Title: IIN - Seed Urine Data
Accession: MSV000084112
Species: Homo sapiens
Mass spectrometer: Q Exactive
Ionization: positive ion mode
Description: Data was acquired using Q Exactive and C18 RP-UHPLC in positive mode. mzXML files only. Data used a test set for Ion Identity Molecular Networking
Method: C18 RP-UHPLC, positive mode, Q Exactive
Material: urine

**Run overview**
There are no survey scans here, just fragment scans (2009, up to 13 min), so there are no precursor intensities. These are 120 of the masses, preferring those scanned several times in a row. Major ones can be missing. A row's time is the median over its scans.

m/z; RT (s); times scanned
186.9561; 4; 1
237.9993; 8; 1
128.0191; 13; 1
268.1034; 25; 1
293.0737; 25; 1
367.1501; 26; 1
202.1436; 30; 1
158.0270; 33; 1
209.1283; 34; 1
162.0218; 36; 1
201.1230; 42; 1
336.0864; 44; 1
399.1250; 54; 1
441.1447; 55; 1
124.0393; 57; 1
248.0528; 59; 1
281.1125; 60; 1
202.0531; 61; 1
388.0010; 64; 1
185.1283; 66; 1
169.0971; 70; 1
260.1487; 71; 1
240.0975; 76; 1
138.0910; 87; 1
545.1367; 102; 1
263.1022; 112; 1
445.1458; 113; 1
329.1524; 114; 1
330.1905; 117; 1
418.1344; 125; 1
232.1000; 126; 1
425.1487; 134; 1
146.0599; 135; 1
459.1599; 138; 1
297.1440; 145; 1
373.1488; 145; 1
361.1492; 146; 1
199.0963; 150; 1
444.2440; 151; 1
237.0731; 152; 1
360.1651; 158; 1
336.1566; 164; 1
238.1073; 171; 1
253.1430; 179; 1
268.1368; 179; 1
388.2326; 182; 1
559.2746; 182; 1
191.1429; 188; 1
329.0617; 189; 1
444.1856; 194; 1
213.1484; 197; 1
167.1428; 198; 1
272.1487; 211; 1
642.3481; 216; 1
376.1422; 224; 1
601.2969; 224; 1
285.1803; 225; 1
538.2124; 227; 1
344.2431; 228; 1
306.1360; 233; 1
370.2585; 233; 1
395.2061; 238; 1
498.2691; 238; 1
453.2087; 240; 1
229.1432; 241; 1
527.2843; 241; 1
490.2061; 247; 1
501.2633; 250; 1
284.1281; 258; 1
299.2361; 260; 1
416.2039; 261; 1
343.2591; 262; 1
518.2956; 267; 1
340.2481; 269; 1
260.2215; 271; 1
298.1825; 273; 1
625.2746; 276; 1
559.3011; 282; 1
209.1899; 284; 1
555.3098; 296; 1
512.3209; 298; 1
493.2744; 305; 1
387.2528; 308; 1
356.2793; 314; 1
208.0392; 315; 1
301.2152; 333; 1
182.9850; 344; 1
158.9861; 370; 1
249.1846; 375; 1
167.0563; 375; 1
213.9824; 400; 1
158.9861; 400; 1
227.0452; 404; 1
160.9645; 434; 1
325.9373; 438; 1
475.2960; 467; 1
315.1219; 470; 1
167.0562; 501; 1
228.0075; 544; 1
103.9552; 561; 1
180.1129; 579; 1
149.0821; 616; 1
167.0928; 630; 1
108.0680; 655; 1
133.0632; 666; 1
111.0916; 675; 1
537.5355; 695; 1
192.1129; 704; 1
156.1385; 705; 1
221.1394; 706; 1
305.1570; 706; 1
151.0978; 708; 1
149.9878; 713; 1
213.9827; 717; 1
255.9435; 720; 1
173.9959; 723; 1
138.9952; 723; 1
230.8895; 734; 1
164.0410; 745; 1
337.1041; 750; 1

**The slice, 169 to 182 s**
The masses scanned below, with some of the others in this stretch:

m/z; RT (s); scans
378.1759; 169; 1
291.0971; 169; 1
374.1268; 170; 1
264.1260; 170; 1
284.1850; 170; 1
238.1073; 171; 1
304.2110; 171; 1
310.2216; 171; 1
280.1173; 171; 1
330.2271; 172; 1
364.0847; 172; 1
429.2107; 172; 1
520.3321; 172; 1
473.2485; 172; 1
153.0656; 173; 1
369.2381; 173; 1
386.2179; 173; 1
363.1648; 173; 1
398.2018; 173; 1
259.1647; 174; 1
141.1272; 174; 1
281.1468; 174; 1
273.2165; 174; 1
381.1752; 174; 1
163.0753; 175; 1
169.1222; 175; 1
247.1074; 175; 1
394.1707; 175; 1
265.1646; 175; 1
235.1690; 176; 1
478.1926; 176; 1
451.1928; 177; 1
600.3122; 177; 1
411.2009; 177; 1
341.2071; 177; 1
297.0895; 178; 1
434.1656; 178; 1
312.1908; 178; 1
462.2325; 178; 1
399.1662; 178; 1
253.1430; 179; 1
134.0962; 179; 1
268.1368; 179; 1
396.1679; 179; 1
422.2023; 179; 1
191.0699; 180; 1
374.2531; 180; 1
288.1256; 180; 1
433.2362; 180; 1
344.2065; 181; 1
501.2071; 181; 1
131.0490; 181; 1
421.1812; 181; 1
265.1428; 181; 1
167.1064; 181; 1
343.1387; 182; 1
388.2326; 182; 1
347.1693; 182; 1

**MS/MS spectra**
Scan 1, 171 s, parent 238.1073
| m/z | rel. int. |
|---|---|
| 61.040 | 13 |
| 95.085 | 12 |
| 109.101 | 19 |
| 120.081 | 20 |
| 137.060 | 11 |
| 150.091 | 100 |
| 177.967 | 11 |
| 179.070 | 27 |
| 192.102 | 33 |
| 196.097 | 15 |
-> [M+H]+ of C12H15NO4; a weak lead is N-Acetyl-O-methyltyrosine, COc1ccc(CC(NC(C)=O)C(=O)O)cc1 or something close to it. Likely class: Carboxylic acids and derivatives.
Peak assignments:
95.085 C7H11+
109.101 C8H13+
120.081 C8H10N+
137.060 C8H9O2+
150.091 C9H12NO+
179.070 C10H11O3+
192.102 C11H14NO2+
196.097 C10H14NO3+
Possible structures for C12H15NO4 [M+H]+ (probability):
N-Acetyl-O-methyltyrosine, COc1ccc(CC(NC(C)=O)C(=O)O)cc1, p=0.42
none of these, p=0.58

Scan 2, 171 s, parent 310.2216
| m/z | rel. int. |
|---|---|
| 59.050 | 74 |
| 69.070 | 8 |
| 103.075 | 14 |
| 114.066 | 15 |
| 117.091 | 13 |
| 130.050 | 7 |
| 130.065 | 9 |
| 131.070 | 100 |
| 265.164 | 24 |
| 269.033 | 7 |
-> Likely formula C14H28O6 ([M+NH4]+, ion C14H32NO6+).
Peak assignments:
59.050 C3H7O+
69.070 C5H9+
103.075 C5H11O2+
117.091 C6H13O2+
131.070 C6H11O3+
265.164 C12H25O6+

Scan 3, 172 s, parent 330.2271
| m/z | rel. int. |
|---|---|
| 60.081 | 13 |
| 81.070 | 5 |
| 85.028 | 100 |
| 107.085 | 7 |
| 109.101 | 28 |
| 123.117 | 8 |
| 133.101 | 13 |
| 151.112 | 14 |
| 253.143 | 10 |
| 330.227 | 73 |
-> acylcarnitine; CAR 10:1;O; C17H31NO5; [M+H]+. Only the carbons, unsaturation and extra oxygens of the chain are known.
Peak assignments:
60.081 C3H10N+
81.070 C6H9+
85.028 C4H5O2+
107.085 C8H11+
109.101 C8H13+
123.117 C9H15+
133.101 C10H13+
151.112 C10H15O+
253.143 C14H21O4+
330.227 C17H32NO5+ precursor

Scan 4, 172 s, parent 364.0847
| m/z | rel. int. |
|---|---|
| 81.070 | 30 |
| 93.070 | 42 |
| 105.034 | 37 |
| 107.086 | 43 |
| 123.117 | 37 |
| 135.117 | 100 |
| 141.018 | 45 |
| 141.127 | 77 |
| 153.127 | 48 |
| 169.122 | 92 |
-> Ranked ion formulas (unconfirmed): C17H18NO6S+ 0.88. The first would be C17H17NO6S as [M+H]+. Under C17H18NO6S+: assigned ions: 141.018 C6H5O4+, 107.086 C8H11+, 105.034 C7H5O+, 93.070 C7H9+, 81.070 C6H9+.

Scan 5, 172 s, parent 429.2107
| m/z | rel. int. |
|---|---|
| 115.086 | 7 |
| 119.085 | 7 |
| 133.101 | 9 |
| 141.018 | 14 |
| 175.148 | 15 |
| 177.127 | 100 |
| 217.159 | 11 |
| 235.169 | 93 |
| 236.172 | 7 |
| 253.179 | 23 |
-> Likely formula C21H32O9 ([M+H]+, ion C21H33O9+).
Peak assignments:
119.085 C9H11+
133.101 C10H13+
141.018 C6H5O4+
175.148 C13H19+
177.127 C12H17O+
217.159 C15H21O+
235.169 C15H23O2+
253.179 C15H25O3+

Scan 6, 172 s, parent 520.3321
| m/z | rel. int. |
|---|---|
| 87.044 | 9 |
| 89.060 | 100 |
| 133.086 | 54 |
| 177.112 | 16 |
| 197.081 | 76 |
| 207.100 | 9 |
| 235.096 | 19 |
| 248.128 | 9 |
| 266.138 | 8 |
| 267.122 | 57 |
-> Tentatively undecaethylene glycol, OCCOCCOCCOCCOCCOCCOCCOCCOCCOCCOCCO (C22H46O12, [M+NH4]+). Likely class: Organooxygen compounds.
Peak assignments:
87.044 C4H7O2+
89.060 C4H9O2+
133.086 C6H13O3+
177.112 C8H17O4+
197.081 C10H13O4+
235.096 C13H15O4+
248.128 C14H18NO3+
266.138 C14H20NO4+
267.122 C14H19O5+
Possible structures for C22H46O12 [M+NH4]+ (probability):
undecaethylene glycol, OCCOCCOCCOCCOCCOCCOCCOCCOCCOCCOCCO, p=0.61
none of these, p=0.39

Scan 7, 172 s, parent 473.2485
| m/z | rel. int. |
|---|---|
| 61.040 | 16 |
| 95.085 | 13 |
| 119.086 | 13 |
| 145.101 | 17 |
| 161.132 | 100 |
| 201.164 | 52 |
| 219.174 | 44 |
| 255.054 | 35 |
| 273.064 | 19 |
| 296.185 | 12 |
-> Fragments with one fitting formula: 161.132 C12H17+, 145.101 C11H13+, 119.086 C9H11+, 95.085 C7H11+.

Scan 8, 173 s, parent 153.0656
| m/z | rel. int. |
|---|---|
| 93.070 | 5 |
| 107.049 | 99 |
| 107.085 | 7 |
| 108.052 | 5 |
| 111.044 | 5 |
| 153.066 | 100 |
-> Likely formula C7H8N2O2 ([M+H]+, ion C7H9N2O2+).

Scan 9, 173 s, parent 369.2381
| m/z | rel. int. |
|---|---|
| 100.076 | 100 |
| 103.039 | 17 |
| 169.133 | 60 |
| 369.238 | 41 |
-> Tentative composition C19H33N2O5+.
Peak assignments:
100.076 C5H10NO+
103.039 C4H7O3+
169.133 C9H17N2O+
369.238 C19H33N2O5+ precursor

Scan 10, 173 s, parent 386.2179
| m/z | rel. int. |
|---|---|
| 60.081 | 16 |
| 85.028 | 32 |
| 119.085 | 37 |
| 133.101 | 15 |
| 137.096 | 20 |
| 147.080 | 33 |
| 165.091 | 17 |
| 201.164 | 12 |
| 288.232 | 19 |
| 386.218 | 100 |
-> Likely formula C19H31NO7 ([M+H]+, ion C19H32NO7+). Likely class: Fatty Acyls.
Peak assignments:
60.081 C3H10N+
85.028 C4H5O2+
119.085 C9H11+
133.101 C10H13+
137.096 C9H13O+
147.080 C10H11O+
165.091 C10H13O2+
201.164 C15H21+
386.218 C19H32NO7+ precursor

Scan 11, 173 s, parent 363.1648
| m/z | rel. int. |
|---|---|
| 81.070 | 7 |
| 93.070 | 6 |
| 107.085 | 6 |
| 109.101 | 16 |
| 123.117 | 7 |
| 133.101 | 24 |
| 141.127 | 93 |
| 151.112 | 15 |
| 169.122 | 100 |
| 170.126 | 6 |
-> Likely formula C16H26O9 ([M+H]+, ion C16H27O9+).
Peak assignments:
81.070 C6H9+
93.070 C7H9+
107.085 C8H11+
109.101 C8H13+
123.117 C9H15+
133.101 C10H13+
141.127 C9H17O+
151.112 C10H15O+
169.122 C10H17O2+

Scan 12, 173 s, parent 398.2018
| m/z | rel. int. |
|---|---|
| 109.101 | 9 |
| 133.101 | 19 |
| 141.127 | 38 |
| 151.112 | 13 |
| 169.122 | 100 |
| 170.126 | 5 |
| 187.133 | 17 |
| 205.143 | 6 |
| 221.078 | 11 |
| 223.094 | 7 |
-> Likely formula C16H28O10 ([M+NH4]+, ion C16H32NO10+).
Peak assignments:
109.101 C8H13+
133.101 C10H13+
141.127 C9H17O+
151.112 C10H15O+
169.122 C10H17O2+
187.133 C10H19O3+
205.143 C10H21O4+

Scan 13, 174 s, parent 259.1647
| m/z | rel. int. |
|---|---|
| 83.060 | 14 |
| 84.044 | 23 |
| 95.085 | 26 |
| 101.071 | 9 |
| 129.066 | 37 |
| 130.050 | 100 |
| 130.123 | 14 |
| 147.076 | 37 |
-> [M+H]+ of C12H22N2O4; a weak lead is 4-methylhexanoylglutamine, CCC(C)CCC(=O)NC(CCC(N)=O)C(=O)O or something close to it. Likely class: Carboxylic acids and derivatives.
Peak assignments:
83.060 C4H7N2+
84.044 C4H6NO+
95.085 C7H11+
101.071 C4H9N2O+
129.066 C5H9N2O2+
130.050 C5H8NO3+
130.123 C7H16NO+
147.076 C5H11N2O3+

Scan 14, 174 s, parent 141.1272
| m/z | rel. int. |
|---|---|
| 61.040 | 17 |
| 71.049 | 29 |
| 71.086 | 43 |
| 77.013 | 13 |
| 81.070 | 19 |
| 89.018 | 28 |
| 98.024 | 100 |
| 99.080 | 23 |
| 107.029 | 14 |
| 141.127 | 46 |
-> Likely formula C9H16O ([M+H]+, ion C9H17O+).

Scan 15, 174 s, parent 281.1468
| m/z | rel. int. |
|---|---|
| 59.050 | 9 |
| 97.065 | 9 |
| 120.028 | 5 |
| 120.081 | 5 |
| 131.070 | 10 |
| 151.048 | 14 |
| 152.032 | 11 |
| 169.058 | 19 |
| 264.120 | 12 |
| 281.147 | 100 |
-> Elutes with scan 13, and together they fit one molecule, C12H22N2O4, as [M+H]+ there and [M+Na]+ here. Likely Gln-C7:0, CCCCCCC(=O)NC(CCC(N)=O)C(=O)O or a close isomer (C12H22N2O4, [M+Na]+). Likely class: Carboxylic acids and derivatives.
Peak assignments:
59.050 C3H7O+
97.065 C6H9O+
120.081 C8H10N+
131.070 C6H11O3+
151.048 C5H8N2NaO2+
152.032 C5H7NNaO3+
169.058 C5H10N2NaO3+
264.120 C12H19NNaO4+
281.147 C12H22N2NaO4+ precursor

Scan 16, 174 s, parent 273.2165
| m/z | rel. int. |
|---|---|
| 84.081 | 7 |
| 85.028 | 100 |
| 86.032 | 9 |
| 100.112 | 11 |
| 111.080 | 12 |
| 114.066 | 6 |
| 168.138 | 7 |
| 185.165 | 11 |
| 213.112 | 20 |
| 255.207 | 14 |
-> Tentative composition C14H29N2O3+.
Peak assignments:
84.081 C5H10N+
85.028 C4H5O2+
100.112 C6H14N+
111.080 C7H11O+
168.138 C10H18NO+
185.165 C10H21N2O+
255.207 C14H27N2O2+

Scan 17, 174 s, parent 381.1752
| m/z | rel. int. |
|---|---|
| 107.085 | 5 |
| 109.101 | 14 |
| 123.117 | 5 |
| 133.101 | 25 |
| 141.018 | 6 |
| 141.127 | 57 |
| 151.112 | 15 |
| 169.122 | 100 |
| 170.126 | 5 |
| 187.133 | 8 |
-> Comes out with scan 12, and the two masses fit one molecule, C16H28O10, as [M+NH4]+ there and [M+H]+ here. That would make the ion C16H29O10+.
Peak assignments:
107.085 C8H11+
109.101 C8H13+
123.117 C9H15+
133.101 C10H13+
141.018 C6H5O4+
141.127 C9H17O+
151.112 C10H15O+
169.122 C10H17O2+
187.133 C10H19O3+

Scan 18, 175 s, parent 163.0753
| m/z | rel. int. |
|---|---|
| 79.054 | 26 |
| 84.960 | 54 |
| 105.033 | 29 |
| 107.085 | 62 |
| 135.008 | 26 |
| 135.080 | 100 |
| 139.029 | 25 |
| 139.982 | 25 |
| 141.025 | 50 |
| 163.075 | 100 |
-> The ion is C10H11O2+.
Peak assignments:
79.054 C6H7+
105.033 C7H5O+
107.085 C8H11+
135.080 C9H11O+
163.075 C10H11O2+ precursor

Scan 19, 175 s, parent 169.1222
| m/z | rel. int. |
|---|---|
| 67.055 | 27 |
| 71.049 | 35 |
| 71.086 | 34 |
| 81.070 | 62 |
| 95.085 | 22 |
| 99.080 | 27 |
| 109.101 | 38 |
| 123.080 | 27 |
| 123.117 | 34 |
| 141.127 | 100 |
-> The ion is C10H17O2+. May be an in-source fragment.
Peak assignments:
67.055 C5H7+
71.049 C4H7O+
71.086 C5H11+
81.070 C6H9+
95.085 C7H11+
99.080 C6H11O+
109.101 C8H13+
123.080 C8H11O+
123.117 C9H15+
141.127 C9H17O+

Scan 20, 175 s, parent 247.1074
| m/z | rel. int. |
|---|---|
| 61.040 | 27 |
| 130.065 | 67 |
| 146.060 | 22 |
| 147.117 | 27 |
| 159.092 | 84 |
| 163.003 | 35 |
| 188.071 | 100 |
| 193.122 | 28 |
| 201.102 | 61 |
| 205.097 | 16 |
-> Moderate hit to N-Acetyltryptophan, CC(O)=NC(Cc1c[nH]c2ccccc12)C(=O)O; C13H14N2O3 as [M+H]+. The formula is firmer than the structure. Class: Carboxylic acids and derivatives.
Peak assignments:
130.065 C9H8N+
146.060 C9H8NO+
159.092 C10H11N2+
188.071 C11H10NO2+
201.102 C12H13N2O+
205.097 C11H13N2O2+

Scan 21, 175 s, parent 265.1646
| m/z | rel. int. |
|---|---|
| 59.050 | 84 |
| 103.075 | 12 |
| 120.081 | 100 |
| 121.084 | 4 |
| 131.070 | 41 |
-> Fragments with one fitting formula: 131.070 C6H11O3+, 120.081 C8H10N+, 103.075 C5H11O2+, 59.050 C3H7O+. Often a marker: 120.081 (phenylalanine immonium); isomers are possible.

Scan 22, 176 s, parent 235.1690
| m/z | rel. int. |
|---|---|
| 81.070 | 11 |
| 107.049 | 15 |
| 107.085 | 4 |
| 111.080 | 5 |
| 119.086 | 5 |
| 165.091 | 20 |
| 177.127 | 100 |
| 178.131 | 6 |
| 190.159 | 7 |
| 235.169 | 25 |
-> The ion is C15H23O2+.
Peak assignments:
81.070 C6H9+
107.049 C7H7O+
107.085 C8H11+
111.080 C7H11O+
119.086 C9H11+
165.091 C10H13O2+
177.127 C12H17O+
235.169 C15H23O2+ precursor

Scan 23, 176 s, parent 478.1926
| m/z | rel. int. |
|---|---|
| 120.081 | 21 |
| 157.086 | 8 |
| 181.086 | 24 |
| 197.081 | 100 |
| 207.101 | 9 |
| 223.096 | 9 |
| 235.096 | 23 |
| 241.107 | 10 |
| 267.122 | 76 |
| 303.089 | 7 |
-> The ion is C20H32NO12+.
Peak assignments:
157.086 C8H13O3+
181.086 C10H13O3+
197.081 C10H13O4+
207.101 C12H15O3+
223.096 C12H15O4+
235.096 C13H15O4+
241.107 C12H17O5+
267.122 C14H19O5+

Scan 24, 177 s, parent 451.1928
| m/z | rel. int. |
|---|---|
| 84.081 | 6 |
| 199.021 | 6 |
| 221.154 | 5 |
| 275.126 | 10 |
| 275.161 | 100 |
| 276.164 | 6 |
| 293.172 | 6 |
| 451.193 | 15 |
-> Appears at about the same time as scan 5, and the two masses fit one molecule, C21H32O9, as [M+H]+ there and [M+Na]+ here. That would make the ion C21H32NaO9+.
Peak assignments:
199.021 C6H8NaO6+
221.154 C14H21O2+
275.126 C14H20NaO4+
275.161 C15H24NaO3+
293.172 C15H26NaO4+
451.193 C21H32NaO9+ precursor

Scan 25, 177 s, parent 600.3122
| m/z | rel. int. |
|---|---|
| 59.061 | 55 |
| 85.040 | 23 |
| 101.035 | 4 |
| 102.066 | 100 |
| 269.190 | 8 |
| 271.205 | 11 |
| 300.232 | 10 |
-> Ranked ion formulas (unconfirmed): C28H46N3O11+ 0.22. Fragments with one fitting formula: 102.066 C3H8N3O+, 85.040 C3H5N2O+, 59.061 C2H7N2+.

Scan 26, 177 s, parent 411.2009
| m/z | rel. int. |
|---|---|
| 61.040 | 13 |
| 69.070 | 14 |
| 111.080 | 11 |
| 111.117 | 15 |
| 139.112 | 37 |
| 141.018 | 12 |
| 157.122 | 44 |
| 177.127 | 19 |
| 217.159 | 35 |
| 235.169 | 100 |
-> Likely formula C21H30O8 ([M+H]+, ion C21H31O8+).
Peak assignments:
69.070 C5H9+
111.080 C7H11O+
111.117 C8H15+
139.112 C9H15O+
141.018 C6H5O4+
157.122 C9H17O2+
177.127 C12H17O+
217.159 C15H21O+
235.169 C15H23O2+

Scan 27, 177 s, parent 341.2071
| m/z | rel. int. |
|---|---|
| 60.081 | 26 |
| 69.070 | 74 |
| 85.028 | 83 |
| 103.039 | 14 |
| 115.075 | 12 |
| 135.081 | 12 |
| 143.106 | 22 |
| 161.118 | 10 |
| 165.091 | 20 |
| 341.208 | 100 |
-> Tentative composition C17H29N2O5+. This scan alone may not settle the call.
Peak assignments:
60.081 C3H10N+
69.070 C5H9+
85.028 C4H5O2+
103.039 C4H7O3+
115.075 C6H11O2+
135.081 C9H11O+
143.106 C8H15O2+
161.118 C8H17O3+
165.091 C10H13O2+
341.208 C17H29N2O5+ precursor

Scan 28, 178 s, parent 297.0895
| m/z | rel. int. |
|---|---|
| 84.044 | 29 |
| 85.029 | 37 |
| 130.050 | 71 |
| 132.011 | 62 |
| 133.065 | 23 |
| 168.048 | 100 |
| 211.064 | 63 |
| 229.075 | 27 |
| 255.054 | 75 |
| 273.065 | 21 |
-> Precursor loses C5H7NO3 to 168.048. Fragments with one fitting formula: 130.050 C5H8NO3+, 85.029 C4H5O2+, 84.044 C4H6NO+. Often a marker: 84.044 (glutamate or glutamine fragment); isomers are possible.

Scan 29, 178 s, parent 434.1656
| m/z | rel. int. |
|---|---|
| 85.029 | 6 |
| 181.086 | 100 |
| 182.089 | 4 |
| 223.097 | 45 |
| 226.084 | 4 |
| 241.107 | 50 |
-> Likely formula C18H24O11 ([M+NH4]+, ion C18H28NO11+).
Peak assignments:
85.029 C4H5O2+
181.086 C10H13O3+
223.097 C12H15O4+
241.107 C12H17O5+

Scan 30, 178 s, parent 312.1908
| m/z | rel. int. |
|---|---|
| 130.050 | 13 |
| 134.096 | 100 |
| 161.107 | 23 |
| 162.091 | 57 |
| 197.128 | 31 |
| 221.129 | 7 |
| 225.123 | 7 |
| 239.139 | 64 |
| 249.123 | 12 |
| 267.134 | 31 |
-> Ranked ion formulas (unconfirmed): C15H26N3O4+ 0.28. Precursor loses C2H7N to 267.134. Fragments with one fitting formula: 161.107 C10H13N2+, 134.096 C9H12N+, 130.050 C5H8NO3+.

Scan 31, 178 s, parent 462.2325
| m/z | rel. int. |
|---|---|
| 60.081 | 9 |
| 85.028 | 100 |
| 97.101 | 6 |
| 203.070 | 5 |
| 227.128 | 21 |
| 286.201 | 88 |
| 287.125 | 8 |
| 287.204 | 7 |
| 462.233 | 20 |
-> The ion is C21H36NO10+. Likely class: Fatty Acyls.
Peak assignments:
60.081 C3H10N+
85.028 C4H5O2+
97.101 C7H13+
203.070 C12H11O3+
227.128 C12H19O4+
286.201 C15H28NO4+
462.233 C21H36NO10+ precursor

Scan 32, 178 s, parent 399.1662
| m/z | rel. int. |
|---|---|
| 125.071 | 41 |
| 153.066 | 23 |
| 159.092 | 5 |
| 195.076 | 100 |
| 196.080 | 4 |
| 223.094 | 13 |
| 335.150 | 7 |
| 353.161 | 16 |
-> Likely formula C20H22N4O5 ([M+H]+, ion C20H23N4O5+). Likely class: Carboxylic acids and derivatives.
Peak assignments:
125.071 C6H9N2O+
153.066 C7H9N2O2+
159.092 C10H11N2+
195.076 C9H11N2O3+
335.150 C19H19N4O2+
353.161 C19H21N4O3+
Possible structures for C20H22N4O5 [M+H]+ (probability):
O=C(CC1NC(=O)C2CCCN2C1=O)NC(Cc1c[nH]c2ccccc12)C(=O)O (in silico), p=0.21
none of these, p=0.79

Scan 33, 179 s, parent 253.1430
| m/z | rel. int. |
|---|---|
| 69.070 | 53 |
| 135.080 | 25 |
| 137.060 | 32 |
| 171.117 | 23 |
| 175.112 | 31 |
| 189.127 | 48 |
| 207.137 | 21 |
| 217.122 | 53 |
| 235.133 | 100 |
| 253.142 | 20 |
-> The ion is C14H21O4+. May be an in-source fragment.
Peak assignments:
69.070 C5H9+
135.080 C9H11O+
137.060 C8H9O2+
171.117 C13H15+
175.112 C12H15O+
189.127 C13H17O+
207.137 C13H19O2+
217.122 C14H17O2+
235.133 C14H19O3+
253.142 C14H21O4+ precursor

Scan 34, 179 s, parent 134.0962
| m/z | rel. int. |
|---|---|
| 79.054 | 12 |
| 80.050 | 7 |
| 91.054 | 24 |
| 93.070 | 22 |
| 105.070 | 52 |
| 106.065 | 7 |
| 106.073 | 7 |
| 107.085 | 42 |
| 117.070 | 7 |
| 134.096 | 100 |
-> The ion is C9H12N+.
Peak assignments:
79.054 C6H7+
80.050 C5H6N+
91.054 C7H7+
93.070 C7H9+
105.070 C8H9+
106.065 C7H8N+
107.085 C8H11+
117.070 C9H9+
134.096 C9H12N+ precursor

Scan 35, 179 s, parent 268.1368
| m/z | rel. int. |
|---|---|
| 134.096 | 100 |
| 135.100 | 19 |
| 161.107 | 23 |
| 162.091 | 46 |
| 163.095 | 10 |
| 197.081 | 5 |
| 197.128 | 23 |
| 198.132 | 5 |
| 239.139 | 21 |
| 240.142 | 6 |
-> Tentative composition C13H19N2O4+. What was isolated is the M+1 isotope of that ion.

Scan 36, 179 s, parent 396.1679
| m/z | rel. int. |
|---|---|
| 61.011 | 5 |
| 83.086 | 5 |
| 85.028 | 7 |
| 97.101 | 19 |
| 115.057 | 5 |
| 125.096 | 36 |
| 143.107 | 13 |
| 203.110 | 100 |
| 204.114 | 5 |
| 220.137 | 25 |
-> Tentative composition C16H30NO8S+.
Peak assignments:
61.011 C2H5S+
83.086 C6H11+
85.028 C4H5O2+
97.101 C7H13+
115.057 C6H11S+
125.096 C8H13O+
143.107 C8H15O2+
203.110 C10H19O2S+
220.137 C10H22NO2S+

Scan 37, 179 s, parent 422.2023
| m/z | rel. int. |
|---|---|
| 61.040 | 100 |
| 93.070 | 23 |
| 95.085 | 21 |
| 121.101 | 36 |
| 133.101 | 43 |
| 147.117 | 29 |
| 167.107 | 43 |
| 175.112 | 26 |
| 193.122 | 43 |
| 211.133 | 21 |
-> Fragments with one fitting formula: 147.117 C11H15+, 133.101 C10H13+, 121.101 C9H13+, 95.085 C7H11+, 93.070 C7H9+.

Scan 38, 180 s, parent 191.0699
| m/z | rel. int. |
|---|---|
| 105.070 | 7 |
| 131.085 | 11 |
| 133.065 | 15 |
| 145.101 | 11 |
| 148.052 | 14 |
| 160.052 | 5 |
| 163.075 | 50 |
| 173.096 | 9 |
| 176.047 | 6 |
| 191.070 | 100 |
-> The ion is C11H11O3+.
Peak assignments:
105.070 C8H9+
133.065 C9H9O+
148.052 C9H8O2+•
160.052 C10H8O2+•
163.075 C10H11O2+
176.047 C10H8O3+•
191.070 C11H11O3+ precursor

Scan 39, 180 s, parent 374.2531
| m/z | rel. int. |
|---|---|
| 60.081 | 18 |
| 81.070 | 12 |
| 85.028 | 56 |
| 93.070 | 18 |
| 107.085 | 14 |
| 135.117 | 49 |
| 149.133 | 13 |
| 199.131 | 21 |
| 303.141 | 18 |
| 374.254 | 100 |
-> [M+H]+ of CAR 12:1;O2, C19H35NO6 (rule-based lipid annotation). The places of the oxygens and of any double bond are not determined.
Peak assignments:
60.081 C3H10N+
81.070 C6H9+
85.028 C4H5O2+
93.070 C7H9+
107.085 C8H11+
135.117 C10H15+
149.133 C11H17+
374.254 C19H36NO6+ precursor

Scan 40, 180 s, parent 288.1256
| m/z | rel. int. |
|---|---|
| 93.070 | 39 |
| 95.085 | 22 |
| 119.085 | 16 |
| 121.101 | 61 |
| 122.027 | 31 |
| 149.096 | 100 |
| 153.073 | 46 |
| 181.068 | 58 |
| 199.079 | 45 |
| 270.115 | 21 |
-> The ion is C13H22NO4S+.
Peak assignments:
93.070 C7H9+
95.085 C7H11+
119.085 C9H11+
121.101 C9H13+
122.027 C3H8NO2S+
149.096 C10H13O+
153.073 C9H13S+
181.068 C10H13OS+
199.079 C10H15O2S+
270.115 C13H20NO3S+

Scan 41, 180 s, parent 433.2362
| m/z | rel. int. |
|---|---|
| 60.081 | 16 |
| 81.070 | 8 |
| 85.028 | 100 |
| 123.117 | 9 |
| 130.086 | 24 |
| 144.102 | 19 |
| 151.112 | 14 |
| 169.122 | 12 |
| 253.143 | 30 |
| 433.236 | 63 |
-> Likely formula C20H36N2O6S ([M+H]+, ion C20H37N2O6S+).
Peak assignments:
60.081 C3H10N+
81.070 C6H9+
85.028 C4H5O2+
123.117 C9H15+
130.086 C6H12NO2+
144.102 C7H14NO2+
151.112 C10H15O+
169.122 C10H17O2+
253.143 C14H21O4+
433.236 C20H37N2O6S+ precursor
Possible structures for C20H36N2O6S [M+H]+ (probability):
CCCCCC=CC(CC(=O)OC(CC(=O)[O-])C[N+](C)(C)C)SCC(N)C(=O)O (in silico), p=0.14
CCCCCC=CC(CC(=O)OC(CCC(=O)[O-])[N+](C)(C)C)SCC(N)C(=O)O (in silico), p=0.03
none of these, p=0.83

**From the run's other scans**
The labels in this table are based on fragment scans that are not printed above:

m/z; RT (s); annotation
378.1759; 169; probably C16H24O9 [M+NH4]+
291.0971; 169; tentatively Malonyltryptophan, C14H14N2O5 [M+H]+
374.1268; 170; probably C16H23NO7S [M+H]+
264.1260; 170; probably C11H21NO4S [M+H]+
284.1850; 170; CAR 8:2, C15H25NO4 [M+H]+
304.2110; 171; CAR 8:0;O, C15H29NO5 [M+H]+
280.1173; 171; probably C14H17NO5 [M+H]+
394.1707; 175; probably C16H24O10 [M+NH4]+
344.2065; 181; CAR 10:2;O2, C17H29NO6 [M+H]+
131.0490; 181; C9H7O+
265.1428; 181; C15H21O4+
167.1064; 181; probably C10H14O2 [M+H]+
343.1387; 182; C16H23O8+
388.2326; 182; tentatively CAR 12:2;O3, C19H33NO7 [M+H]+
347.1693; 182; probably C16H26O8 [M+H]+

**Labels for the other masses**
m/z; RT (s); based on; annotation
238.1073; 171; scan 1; tentatively N-Acetyl-O-methyltyrosine or an isomer, C12H15NO4 [M+H]+
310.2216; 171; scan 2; probably C14H28O6 [M+NH4]+
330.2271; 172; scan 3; CAR 10:1;O, C17H31NO5 [M+H]+
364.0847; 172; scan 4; unlabelled
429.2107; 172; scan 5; probably C21H32O9 [M+H]+
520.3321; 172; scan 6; tentatively undecaethylene glycol, C22H46O12 [M+NH4]+, usually a lab contaminant
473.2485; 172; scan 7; unlabelled
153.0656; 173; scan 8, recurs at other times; probably C7H8N2O2 [M+H]+ (perhaps background, or a peak's tail)
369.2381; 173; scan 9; tentatively C19H33N2O5+
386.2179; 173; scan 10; probably C19H31NO7 [M+H]+
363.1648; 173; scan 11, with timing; probably [M+H-H2O]+ of the molecule that gives 381.1752 (C16H28O10)
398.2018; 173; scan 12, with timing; probably [M+NH4]+ of the molecule that gives 381.1752 (C16H28O10)
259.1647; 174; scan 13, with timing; tentatively 4-methylhexanoylglutamine or an isomer, C12H22N2O4 [M+H]+, though it may just be [M+H]+ of the molecule that gives 281.1468 (likely Gln-C7:0 or an isomer)
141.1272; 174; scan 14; probably C9H16O [M+H]+
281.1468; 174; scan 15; likely Gln-C7:0 or an isomer, C12H22N2O4 [M+Na]+
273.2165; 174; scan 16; tentatively C14H29N2O3+
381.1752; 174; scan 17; probably C16H28O10 [M+H]+
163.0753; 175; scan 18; C10H11O2+
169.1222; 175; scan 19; C10H17O2+
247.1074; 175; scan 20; tentatively N-Acetyltryptophan or an isomer, C13H14N2O3 [M+H]+
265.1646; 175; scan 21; unlabelled
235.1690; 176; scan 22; C15H23O2+
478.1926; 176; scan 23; C20H32NO12+
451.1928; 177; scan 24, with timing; probably [M+Na]+ of the molecule that gives 429.2107 (C21H32O9)
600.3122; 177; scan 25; unlabelled
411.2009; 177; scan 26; probably C21H30O8 [M+H]+
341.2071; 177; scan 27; tentatively C17H29N2O5+
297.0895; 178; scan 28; unlabelled
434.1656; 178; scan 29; probably C18H24O11 [M+NH4]+
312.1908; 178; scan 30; unlabelled
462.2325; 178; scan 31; C21H36NO10+
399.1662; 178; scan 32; probably C20H22N4O5 [M+H]+
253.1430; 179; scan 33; C14H21O4+
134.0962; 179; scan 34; C9H12N+
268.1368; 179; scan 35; perhaps an isotope peak of C13H19N2O4+
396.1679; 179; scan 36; tentatively C16H30NO8S+
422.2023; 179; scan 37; unlabelled
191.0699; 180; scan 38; C11H11O3+
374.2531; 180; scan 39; CAR 12:1;O2, C19H35NO6 [M+H]+
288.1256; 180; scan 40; C13H22NO4S+
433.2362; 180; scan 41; probably C20H36N2O6S [M+H]+
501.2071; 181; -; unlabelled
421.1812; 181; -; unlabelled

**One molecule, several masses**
- At 172 s, 2 masses probably come from one molecule, C21H32O9: 429.2107 [M+H]+ and 451.1928 [M+Na]+.
- At 174 s, 3 masses probably come from one molecule, C16H28O10: 381.1752 [M+H]+, 398.2018 [M+NH4]+ and 363.1648 [M+H-H2O]+.